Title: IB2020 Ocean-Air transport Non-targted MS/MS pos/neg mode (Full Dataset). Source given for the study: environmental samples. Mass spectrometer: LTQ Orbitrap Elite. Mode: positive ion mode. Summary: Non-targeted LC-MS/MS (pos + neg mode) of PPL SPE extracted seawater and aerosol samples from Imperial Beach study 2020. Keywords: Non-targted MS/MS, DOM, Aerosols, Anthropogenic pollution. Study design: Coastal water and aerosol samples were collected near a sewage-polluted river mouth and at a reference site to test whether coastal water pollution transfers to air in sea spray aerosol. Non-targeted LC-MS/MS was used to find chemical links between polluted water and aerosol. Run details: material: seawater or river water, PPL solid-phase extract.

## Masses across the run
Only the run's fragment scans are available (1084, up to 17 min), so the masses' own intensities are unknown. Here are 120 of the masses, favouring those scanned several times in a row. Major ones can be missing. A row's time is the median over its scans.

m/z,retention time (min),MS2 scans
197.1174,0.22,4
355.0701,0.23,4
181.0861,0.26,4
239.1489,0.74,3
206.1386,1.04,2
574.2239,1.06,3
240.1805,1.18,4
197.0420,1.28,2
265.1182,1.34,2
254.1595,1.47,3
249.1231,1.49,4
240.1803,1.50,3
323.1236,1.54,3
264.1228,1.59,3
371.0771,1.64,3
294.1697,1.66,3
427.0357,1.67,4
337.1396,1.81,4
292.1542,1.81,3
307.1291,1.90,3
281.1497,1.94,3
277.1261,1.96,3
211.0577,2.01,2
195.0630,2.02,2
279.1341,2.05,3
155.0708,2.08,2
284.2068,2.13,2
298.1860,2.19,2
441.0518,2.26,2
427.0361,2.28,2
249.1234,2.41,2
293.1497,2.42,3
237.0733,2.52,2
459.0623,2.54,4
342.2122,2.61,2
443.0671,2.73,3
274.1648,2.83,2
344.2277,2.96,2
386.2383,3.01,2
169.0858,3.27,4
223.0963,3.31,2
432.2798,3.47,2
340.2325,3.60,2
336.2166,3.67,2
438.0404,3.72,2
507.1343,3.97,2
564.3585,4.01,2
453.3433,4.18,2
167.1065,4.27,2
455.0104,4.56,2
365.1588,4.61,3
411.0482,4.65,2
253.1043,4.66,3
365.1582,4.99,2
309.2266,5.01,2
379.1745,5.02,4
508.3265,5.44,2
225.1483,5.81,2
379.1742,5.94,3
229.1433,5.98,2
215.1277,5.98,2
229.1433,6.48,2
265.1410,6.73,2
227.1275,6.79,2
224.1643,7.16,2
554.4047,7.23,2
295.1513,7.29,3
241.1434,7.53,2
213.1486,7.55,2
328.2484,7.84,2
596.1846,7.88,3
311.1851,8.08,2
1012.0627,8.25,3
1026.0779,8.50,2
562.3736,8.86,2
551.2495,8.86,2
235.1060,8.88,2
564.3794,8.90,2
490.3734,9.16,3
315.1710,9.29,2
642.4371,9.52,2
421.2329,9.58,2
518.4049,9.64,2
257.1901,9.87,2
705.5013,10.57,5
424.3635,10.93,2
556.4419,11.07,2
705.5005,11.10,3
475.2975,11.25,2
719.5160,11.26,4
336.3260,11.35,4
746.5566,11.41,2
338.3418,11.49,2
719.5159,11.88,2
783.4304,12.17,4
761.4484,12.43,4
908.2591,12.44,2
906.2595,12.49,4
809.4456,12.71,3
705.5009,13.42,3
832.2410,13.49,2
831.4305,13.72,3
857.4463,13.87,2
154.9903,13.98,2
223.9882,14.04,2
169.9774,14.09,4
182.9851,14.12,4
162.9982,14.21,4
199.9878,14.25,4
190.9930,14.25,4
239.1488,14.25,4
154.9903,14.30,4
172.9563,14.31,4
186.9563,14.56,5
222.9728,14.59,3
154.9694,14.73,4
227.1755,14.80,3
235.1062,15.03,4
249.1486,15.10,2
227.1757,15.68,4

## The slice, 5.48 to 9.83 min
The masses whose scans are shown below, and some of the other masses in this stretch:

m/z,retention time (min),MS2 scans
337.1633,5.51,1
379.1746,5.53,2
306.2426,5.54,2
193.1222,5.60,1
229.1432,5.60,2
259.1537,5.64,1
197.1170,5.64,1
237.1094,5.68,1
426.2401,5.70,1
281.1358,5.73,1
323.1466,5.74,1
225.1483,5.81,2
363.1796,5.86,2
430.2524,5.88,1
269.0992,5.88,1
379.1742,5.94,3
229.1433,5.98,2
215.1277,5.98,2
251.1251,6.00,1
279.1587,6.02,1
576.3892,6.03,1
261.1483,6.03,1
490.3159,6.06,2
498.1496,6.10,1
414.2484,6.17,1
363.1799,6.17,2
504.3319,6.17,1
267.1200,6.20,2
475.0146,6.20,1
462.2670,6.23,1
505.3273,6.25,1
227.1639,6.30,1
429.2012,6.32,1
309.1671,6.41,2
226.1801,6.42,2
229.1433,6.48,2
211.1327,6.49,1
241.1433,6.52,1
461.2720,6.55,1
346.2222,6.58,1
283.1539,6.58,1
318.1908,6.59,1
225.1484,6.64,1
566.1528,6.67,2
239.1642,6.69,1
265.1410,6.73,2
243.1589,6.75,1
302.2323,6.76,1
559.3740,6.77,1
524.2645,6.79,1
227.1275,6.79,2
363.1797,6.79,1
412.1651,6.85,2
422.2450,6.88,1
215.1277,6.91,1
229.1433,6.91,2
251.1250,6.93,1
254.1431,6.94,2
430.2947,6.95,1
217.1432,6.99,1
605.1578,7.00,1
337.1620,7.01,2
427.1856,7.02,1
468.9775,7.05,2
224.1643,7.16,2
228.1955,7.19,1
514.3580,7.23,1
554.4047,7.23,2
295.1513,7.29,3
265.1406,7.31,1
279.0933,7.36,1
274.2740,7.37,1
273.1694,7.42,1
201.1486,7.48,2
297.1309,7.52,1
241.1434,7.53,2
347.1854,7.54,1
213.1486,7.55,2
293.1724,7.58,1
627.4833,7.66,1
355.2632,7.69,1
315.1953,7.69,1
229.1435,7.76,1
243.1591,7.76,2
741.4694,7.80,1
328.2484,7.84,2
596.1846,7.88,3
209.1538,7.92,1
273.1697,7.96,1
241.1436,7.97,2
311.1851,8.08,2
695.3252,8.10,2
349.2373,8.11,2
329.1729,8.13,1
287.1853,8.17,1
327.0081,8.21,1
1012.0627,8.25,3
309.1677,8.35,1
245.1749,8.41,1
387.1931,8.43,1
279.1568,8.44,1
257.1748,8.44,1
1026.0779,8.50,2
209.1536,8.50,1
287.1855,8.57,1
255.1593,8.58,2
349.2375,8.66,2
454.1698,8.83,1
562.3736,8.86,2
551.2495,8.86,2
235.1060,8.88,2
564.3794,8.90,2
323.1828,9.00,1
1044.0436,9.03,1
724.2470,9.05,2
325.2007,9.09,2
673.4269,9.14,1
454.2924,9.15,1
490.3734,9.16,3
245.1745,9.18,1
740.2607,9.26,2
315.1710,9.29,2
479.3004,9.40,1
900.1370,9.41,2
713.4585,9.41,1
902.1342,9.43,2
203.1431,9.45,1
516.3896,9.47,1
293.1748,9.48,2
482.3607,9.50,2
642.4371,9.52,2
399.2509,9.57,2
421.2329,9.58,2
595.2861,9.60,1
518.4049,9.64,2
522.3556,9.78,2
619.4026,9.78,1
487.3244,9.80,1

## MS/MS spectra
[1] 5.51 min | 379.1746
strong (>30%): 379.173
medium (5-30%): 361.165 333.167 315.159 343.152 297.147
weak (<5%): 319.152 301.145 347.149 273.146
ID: Ion C20H27O7+, likely [M+H]+ of C20H26O7; structure open. Confidence 0.93.
Fragment ions: 379.173 C20H27O7+ (precursor); 361.165 C20H25O6+; 347.149 C19H23O6+; 343.152 C20H23O5+; 333.167 C19H25O5+; 319.152 C18H23O5+; 297.147 C19H21O3+; 273.146 C17H21O3+

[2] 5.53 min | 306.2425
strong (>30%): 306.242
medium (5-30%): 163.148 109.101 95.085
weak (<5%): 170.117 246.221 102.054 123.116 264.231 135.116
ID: The ion is C19H32NO2+. Confidence 0.99.
Fragment ions: 306.242 C19H32NO2+ (precursor); 264.231 C17H30NO+; 246.221 C17H28N+; 170.117 C9H16NO2+; 163.148 C12H19+; 135.116 C10H15+; 123.116 C9H15+; 109.101 C8H13+; 102.054 C4H8NO2+; 95.085 C7H11+

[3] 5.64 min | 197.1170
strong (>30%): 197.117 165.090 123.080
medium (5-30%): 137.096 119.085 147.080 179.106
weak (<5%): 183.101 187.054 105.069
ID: The ion is C11H17O3+. Confidence 1.00.
Fragment ions: 197.117 C11H17O3+ (precursor); 183.101 C10H15O3+; 179.106 C11H15O2+; 165.090 C10H13O2+; 147.080 C10H11O+; 137.096 C9H13O+; 123.080 C8H11O+; 119.085 C9H11+; 105.069 C8H9+

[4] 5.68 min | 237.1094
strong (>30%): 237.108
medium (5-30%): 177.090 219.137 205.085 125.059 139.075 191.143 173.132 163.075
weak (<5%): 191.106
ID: Ion formula probably C11H18NaO4+. May be an in-source fragment.

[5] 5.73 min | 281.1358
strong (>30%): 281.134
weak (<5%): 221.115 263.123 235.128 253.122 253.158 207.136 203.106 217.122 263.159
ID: No annotation.

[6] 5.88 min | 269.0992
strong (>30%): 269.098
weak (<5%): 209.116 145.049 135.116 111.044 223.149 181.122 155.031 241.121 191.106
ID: Small ions: 145.049 C6H9O4+, 111.044 C6H7O2+.

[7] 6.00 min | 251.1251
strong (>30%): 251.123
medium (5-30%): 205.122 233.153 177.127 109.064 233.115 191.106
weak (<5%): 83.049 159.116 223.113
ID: Ion formula probably C12H20NaO4+. A better scan would help confirm this.

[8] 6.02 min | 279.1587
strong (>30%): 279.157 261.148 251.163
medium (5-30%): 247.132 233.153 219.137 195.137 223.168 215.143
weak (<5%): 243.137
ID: Ion formula probably C16H23O4+. Confidence 0.82.
Fragment ions: 279.157 C16H23O4+ (precursor); 261.148 C16H21O3+; 251.163 C15H23O3+; 247.132 C15H19O3+; 243.137 C16H19O2+; 233.153 C15H21O2+; 223.168 C14H23O2+; 219.137 C14H19O2+; 215.143 C15H19O+; 195.137 C12H19O2+

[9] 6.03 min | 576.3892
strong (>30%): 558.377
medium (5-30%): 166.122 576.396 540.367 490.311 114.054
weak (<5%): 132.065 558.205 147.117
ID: Ion formula probably C33H54NO7+. Confidence 0.76.
Fragment ions: 558.377 C33H52NO6+; 540.367 C33H50NO5+; 166.122 C10H16NO+; 132.065 C5H10NO3+; 114.054 C5H8NO2+

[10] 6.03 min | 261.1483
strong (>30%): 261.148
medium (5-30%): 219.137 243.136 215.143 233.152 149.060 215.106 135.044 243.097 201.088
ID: The ion is C16H21O3+. Confidence 1.00.
Fragment ions: 261.148 C16H21O3+ (precursor); 243.136 C16H19O2+; 233.152 C15H21O2+; 219.137 C14H19O2+; 215.143 C15H19O+; 215.106 C14H15O2+; 149.060 C9H9O2+; 135.044 C8H7O2+

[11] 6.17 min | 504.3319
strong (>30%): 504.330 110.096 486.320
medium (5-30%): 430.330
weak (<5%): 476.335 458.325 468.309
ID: Ion C29H46NO6+, likely [M+H]+ of C29H45NO6; structure open. Confidence 0.92.
Fragment ions: 504.330 C29H46NO6+ (precursor); 486.320 C29H44NO5+; 476.335 C28H46NO5+; 430.330 C27H44NO3+; 110.096 C7H12N+

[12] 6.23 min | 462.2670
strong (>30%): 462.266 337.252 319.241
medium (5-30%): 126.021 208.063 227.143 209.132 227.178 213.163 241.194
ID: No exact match. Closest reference: Taurodeoxycholic acid, CC(CCC(=O)NCCS(=O)(=O)O)C1CCC2C3CCC4CC(O)CCC4(C)C3CC(O)C12C ([M+H-2H2O]+ 464.2829), shifted by -2.0157 (-H2). That gives C26H40NO4S+. The scaffold is a hypothesis.
Fragment ions: 462.266 C26H40NO4S+ (precursor); 337.252 C24H33O+; 319.241 C24H31+; 241.194 C18H25+; 227.178 C17H23+; 227.143 C16H19O+; 213.163 C16H21+; 209.132 C16H17+; 208.063 C7H14NO4S+; 126.021 C2H8NO3S+

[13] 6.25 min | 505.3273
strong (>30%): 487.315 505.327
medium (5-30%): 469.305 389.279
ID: The ion is C28H45N2O6+. Confidence 0.97.
Fragment ions: 505.327 C28H45N2O6+ (precursor); 487.315 C28H43N2O5+; 469.305 C28H41N2O4+; 389.279 C23H37N2O3+

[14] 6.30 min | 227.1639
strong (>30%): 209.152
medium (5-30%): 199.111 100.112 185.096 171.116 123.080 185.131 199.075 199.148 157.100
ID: The ion is C13H23O3+. Confidence 0.92.
Fragment ions: 209.152 C13H21O2+; 157.100 C12H13+; 123.080 C8H11O+

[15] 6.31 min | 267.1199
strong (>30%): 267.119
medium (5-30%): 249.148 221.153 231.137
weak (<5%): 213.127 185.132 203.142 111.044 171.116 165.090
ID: Small ions: 111.044 C6H7O2+.

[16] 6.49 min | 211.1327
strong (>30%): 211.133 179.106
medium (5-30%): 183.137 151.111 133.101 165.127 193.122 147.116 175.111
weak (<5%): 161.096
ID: The ion is C12H19O3+. Confidence 1.00.
Fragment ions: 211.133 C12H19O3+ (precursor); 193.122 C12H17O2+; 183.137 C11H19O2+; 179.106 C11H15O2+; 175.111 C12H15O+; 165.127 C11H17O+; 161.096 C11H13O+; 151.111 C10H15O+; 147.116 C11H15+; 133.101 C10H13+

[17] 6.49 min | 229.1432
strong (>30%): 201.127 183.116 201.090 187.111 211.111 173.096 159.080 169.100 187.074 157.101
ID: The ion is C12H21O4+. A better scan would help confirm this.

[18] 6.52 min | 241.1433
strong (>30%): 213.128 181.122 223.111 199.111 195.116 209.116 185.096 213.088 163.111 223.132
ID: Ion formula probably C13H21O4+. A better scan would help confirm this.

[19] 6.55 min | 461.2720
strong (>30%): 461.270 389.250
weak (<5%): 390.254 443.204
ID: Ion C21H42NaO9+, likely [M+Na]+ of C21H42O9; structure open. Confidence 0.97.
Ranked candidates for C21H42O9 [M+Na]+: CCCCCCOCCOCCOCCOCCOCCOCCOCCC(=O)O: 45%; not listed: 55%
Fragment ions: 461.270 C21H42NaO9+ (precursor); 389.250 C18H38NaO7+

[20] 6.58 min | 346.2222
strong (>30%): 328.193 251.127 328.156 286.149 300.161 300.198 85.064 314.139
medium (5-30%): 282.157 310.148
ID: Ion formula probably C17H32NO6+. This ion alone may not settle the call.

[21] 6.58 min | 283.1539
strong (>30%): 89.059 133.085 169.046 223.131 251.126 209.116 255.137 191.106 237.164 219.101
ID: The ion is C15H23O5+.

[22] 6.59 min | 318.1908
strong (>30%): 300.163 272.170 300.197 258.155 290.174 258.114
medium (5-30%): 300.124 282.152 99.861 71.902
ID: Ion formula probably C15H28NO6+. This ion alone may not settle the call.

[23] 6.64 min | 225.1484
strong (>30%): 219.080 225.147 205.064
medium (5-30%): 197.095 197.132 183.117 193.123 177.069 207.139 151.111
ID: Ion C13H21O3+, likely [M+H]+ of C13H20O3; structure open.

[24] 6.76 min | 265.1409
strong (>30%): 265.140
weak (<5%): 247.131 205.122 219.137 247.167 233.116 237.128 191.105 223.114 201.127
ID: Unknown.

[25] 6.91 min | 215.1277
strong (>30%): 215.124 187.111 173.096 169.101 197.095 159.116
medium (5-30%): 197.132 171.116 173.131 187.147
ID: Ion formula probably C11H19O4+. This ion alone may not settle the call.

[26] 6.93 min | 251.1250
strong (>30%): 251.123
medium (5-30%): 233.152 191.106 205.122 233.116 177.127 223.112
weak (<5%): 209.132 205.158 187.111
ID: No annotation.

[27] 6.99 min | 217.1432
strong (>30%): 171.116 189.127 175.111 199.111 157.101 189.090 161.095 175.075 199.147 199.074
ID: Ion C11H21O4+, likely [M+H]+ of C11H20O4; structure open.

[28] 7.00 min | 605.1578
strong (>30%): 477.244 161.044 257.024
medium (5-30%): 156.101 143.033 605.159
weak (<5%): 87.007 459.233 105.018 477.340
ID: Small ions: 161.044 C6H9O5+, 156.101 C8H14NO2+, 143.033 C6H7O4+.

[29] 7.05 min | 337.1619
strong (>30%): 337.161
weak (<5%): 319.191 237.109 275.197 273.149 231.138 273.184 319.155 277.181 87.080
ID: Ion formula probably C16H26NaO6+.

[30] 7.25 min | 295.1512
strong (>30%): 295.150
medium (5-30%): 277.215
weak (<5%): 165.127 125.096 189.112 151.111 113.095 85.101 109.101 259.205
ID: Ion formula probably C14H24NaO5+. This ion alone may not settle the call.

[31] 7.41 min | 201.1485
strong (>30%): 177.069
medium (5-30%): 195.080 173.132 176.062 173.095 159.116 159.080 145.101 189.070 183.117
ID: Small ions: 159.116 C12H15+.

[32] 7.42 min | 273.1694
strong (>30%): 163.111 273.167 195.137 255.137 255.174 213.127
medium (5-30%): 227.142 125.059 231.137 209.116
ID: Ion formula probably C14H25O5+. This ion alone may not settle the call.

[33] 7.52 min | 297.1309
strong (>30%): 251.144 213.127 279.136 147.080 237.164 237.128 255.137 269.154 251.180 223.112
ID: Unassigned.

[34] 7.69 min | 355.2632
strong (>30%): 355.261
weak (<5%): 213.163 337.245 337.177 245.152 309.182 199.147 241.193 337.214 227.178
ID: Ion C24H35O2+, likely [M+H-2H2O]+ of C24H38O4; structure open. Confidence 0.81.
Ranked candidates for C24H38O4 [M+H-2H2O]+: Apocholic acid, CC(CCC(=O)O)C1CCC2=C3CCC4CC(O)CCC4(C)C3CC(O)C21C: 14%; CC(CCC(=O)O)C1CCC2C3C(O)CC4CCC=CC4(C)C3CC(O)C12C: 8%; not listed: 78%
Fragment ions: 355.261 C24H35O2+ (precursor); 245.152 C16H21O2+; 241.193 C18H25+; 227.178 C17H23+; 213.163 C16H21+; 199.147 C15H19+

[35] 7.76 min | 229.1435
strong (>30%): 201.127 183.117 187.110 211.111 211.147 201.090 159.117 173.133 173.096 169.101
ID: Ion formula probably C12H21O4+. The call may need more than this one scan.

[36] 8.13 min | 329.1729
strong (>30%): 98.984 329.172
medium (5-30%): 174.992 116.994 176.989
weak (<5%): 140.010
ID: Ion formula probably C18H26NaO4+. This ion alone may not settle the call. Confidence 0.85.

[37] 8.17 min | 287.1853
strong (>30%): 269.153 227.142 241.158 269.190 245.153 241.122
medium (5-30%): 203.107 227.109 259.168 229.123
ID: The ion is C15H27O5+. A better scan would help confirm this.

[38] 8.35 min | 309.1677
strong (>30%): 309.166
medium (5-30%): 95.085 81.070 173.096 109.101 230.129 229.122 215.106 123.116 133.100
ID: Ion formula probably C15H26NaO5+. The call may need more than this one scan. Confidence 0.53.
Fragment ions: 309.166 C15H26NaO5+ (precursor); 173.096 C12H13O+; 133.100 C10H13+; 123.116 C9H15+; 109.101 C8H13+; 95.085 C7H11+; 81.070 C6H9+

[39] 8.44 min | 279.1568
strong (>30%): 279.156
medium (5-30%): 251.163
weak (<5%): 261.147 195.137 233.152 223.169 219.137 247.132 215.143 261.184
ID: The ion is C14H24NaO4+. This ion alone may not settle the call.

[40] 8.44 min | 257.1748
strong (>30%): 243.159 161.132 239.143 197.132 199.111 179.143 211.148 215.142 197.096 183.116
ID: Ion formula probably C14H25O4+.

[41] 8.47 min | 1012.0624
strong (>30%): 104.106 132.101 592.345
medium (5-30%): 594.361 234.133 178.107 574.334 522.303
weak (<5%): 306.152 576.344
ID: Small ions: 132.101 C6H14NO2+, 104.106 C5H14NO+. Commonly read as 104.106 (choline), though other structures fit.

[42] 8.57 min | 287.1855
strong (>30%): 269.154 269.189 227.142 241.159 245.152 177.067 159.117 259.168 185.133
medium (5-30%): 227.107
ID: Not annotated.

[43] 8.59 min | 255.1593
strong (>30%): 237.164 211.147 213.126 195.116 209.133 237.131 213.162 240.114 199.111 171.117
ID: The ion is C14H23O4+. A better scan would help confirm this.

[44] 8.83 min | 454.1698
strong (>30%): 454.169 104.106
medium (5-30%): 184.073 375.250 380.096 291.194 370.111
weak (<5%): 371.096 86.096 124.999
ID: Tentative formulas, best first: C21H28NO10+ 0.87. Under C21H28NO10+: fragment formulas: 380.096 C17H18NO9+, 371.096 C16H19O10+, 370.111 C16H20NO9+, 291.194 C18H27O3+, 104.106 C5H14NO+.

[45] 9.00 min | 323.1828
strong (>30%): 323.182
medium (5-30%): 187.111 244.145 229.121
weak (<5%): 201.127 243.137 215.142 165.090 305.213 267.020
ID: Ion formula probably C16H28NaO5+. This ion alone may not settle the call. Confidence 0.69.
Fragment ions: 323.182 C16H28NaO5+ (precursor); 215.142 C15H19O+; 201.127 C14H17O+; 187.111 C13H15O+

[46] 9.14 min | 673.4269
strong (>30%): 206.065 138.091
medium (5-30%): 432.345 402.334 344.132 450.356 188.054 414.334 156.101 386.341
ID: Small ions: 156.101 C8H14NO2+, 138.091 C8H12NO+.

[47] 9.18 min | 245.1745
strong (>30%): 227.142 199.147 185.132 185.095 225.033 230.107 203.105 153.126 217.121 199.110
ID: The ion is C13H25O4+. This ion alone may not settle the call.

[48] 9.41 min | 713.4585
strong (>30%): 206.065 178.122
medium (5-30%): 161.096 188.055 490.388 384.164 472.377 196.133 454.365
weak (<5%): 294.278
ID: Ion formula probably C37H65N2O11+. Confidence 0.79.
Fragment ions: 490.388 C30H52NO4+; 472.377 C30H50NO3+; 454.365 C30H48NO2+; 384.164 C18H26NO8+; 294.278 C19H36NO+; 206.065 C7H12NO6+; 196.133 C11H18NO2+; 188.055 C7H10NO5+; 178.122 C11H16NO+; 161.096 C11H13O+

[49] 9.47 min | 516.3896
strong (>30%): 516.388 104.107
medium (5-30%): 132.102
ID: Tentatively LDGCC 18:1, CCCCCCCCC=CCCCCCCCC(=O)OCC(O)COC(OCC[N+](C)(C)C)C(=O)[O-] or a related isomer (C28H53NO7, [M+H]+). Confidence 0.63.
Fragment ions: 516.388 C28H54NO7+ (precursor); 132.102 C6H14NO2+; 104.107 C5H14NO+

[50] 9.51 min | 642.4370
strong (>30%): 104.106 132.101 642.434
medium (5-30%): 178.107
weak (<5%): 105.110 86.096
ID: Ion formula probably C38H60NO7+. Confidence 0.70.
Ranked candidates for C38H59NO7 [M+H]+: CCC=CCC=CCC=CCC=CCC=CCC=CCC=CCC=CCCC(=O)OCC(O)COC(OCC[N+](C)(C)C)C(=O)[O-] (in silico): 14%; not listed: 86%
Fragment ions: 642.434 C38H60NO7+ (precursor); 178.107 C7H16NO4+; 132.101 C6H14NO2+; 104.106 C5H14NO+

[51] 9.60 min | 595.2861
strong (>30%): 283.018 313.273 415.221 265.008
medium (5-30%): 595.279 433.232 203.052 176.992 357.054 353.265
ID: Likely the lipid LPI 16:0 (C25H49O12P, [M+Na]+). Confidence 0.84.
Fragment ions: 595.279 C25H49NaO12P+ (precursor); 433.232 C19H39NaO7P+; 415.221 C19H37NaO6P+; 357.054 C9H19NaO11P+; 353.265 C19H38NaO4+; 313.273 C19H37O3+; 283.018 C6H13NaO9P+; 265.008 C6H11NaO8P+; 203.052 C6H12NaO6+; 176.992 C3H7NaO5P+

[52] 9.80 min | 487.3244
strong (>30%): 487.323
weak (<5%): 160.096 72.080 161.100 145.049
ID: Ion formula probably C24H48NaO8+. This ion alone may not settle the call.

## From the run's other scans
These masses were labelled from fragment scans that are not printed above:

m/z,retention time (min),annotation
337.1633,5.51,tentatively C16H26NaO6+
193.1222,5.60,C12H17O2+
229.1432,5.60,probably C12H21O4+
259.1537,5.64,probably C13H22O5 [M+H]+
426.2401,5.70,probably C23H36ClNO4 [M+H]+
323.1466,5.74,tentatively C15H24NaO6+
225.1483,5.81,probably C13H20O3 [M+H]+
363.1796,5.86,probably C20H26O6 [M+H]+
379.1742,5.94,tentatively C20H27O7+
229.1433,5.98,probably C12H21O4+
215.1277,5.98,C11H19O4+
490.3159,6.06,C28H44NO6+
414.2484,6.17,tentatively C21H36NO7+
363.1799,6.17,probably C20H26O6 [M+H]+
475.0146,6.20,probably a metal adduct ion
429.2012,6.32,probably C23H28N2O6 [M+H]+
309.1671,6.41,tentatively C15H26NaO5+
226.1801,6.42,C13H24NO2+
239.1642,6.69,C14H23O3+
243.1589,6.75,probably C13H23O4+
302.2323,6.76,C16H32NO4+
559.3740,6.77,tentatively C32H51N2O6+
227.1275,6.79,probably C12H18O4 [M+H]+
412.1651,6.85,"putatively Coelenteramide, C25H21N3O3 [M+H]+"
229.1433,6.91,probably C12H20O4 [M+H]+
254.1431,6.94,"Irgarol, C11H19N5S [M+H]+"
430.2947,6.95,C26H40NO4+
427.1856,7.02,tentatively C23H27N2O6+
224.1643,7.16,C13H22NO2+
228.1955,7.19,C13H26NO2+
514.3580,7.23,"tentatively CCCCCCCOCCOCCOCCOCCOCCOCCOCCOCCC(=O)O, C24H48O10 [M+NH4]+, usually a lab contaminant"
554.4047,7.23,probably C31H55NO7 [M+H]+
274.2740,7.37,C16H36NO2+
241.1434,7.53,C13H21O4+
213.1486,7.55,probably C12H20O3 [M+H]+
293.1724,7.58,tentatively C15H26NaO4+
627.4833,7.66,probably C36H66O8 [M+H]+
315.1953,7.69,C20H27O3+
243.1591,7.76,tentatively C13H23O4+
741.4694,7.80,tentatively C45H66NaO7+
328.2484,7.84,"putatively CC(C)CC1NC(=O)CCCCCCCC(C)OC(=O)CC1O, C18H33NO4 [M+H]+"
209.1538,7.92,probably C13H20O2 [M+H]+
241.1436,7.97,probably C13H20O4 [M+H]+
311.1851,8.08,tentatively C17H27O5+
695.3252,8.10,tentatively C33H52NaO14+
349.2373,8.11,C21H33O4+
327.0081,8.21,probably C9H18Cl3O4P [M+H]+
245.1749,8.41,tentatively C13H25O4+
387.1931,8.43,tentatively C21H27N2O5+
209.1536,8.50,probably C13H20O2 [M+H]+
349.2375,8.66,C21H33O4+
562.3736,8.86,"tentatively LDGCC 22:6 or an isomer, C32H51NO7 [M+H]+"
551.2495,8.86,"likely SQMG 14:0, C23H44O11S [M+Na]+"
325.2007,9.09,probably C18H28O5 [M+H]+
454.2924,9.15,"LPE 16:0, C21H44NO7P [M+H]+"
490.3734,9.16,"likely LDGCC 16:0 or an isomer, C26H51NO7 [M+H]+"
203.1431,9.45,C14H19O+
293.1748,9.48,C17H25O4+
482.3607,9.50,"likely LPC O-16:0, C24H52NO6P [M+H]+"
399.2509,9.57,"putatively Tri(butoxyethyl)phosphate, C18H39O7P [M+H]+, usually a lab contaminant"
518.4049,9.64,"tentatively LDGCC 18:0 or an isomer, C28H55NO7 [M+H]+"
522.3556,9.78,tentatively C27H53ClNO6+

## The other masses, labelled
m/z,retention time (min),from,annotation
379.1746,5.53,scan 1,probably C20H26O7 [M+H]+
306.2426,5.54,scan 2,C19H32NO2+
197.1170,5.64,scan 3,C11H17O3+
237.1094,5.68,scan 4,tentatively C11H18NaO4+
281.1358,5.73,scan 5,unknown
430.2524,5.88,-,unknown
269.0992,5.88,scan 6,unknown
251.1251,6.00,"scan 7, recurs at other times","tentatively C12H20NaO4+ (perhaps background, or a peak's tail)"
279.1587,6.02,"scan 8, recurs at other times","tentatively C16H23O4+ (perhaps background, or a peak's tail)"
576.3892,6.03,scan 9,tentatively C33H54NO7+
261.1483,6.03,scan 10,C16H21O3+
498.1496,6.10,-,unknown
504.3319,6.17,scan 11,probably C29H45NO6 [M+H]+
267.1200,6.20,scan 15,unknown
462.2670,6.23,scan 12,C26H40NO4S+
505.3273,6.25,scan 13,C28H45N2O6+
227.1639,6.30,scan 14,C13H23O3+
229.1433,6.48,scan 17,probably C12H21O4+
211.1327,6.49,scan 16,C12H19O3+
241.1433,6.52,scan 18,tentatively C13H21O4+
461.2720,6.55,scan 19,probably C21H42O9 [M+Na]+
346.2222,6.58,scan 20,tentatively C17H32NO6+
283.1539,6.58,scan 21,probably C15H23O5+
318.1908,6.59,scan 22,tentatively C15H28NO6+
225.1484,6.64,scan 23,probably C13H20O3 [M+H]+
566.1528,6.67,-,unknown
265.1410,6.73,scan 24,unknown
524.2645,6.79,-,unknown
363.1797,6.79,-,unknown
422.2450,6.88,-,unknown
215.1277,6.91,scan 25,tentatively C11H19O4+
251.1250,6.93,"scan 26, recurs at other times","unknown (perhaps background, or a peak's tail)"
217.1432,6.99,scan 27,probably C11H20O4 [M+H]+
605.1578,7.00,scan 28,unknown
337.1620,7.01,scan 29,tentatively C16H26NaO6+
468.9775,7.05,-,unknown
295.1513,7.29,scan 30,tentatively C14H24NaO5+
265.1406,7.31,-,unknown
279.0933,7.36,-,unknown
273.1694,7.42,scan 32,tentatively C14H25O5+
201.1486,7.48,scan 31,unknown
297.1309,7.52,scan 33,unknown
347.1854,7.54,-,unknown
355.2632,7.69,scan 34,probably C24H38O4 [M+H-2H2O]+
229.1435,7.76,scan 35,tentatively C12H21O4+
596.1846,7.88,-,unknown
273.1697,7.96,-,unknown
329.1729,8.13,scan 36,tentatively C18H26NaO4+
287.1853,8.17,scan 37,probably C15H27O5+
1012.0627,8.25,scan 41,unknown
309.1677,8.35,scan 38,tentatively C15H26NaO5+
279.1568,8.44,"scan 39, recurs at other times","probably C14H24NaO4+ (perhaps background, or a peak's tail)"
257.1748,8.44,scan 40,tentatively C14H25O4+
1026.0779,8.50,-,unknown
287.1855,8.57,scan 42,unknown
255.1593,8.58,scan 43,probably C14H23O4+
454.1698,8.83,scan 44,unknown
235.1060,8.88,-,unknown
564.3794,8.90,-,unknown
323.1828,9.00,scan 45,tentatively C16H28NaO5+
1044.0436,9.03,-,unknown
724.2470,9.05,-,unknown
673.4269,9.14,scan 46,unknown
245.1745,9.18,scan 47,probably C13H25O4+
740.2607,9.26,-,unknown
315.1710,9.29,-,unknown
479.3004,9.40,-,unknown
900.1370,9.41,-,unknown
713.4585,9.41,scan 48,tentatively C37H65N2O11+
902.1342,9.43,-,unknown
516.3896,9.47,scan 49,"tentatively LDGCC 18:1 or an isomer, C28H53NO7 [M+H]+"
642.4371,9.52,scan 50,tentatively C38H60NO7+
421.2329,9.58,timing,"probably [M+Na]+ of the molecule that gives 399.2509 (putatively Tri(butoxyethyl)phosphate), usually a lab contaminant"
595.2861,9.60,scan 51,"likely LPI 16:0, C25H49O12P [M+Na]+"
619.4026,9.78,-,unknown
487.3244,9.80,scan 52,tentatively C24H48NaO8+

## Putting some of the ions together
- At 9.57 min, 2 masses probably come from one molecule, putatively Tri(butoxyethyl)phosphate (C18H39O7P), usually a lab contaminant: 399.2509 [M+H]+ and 421.2329 [M+Na]+.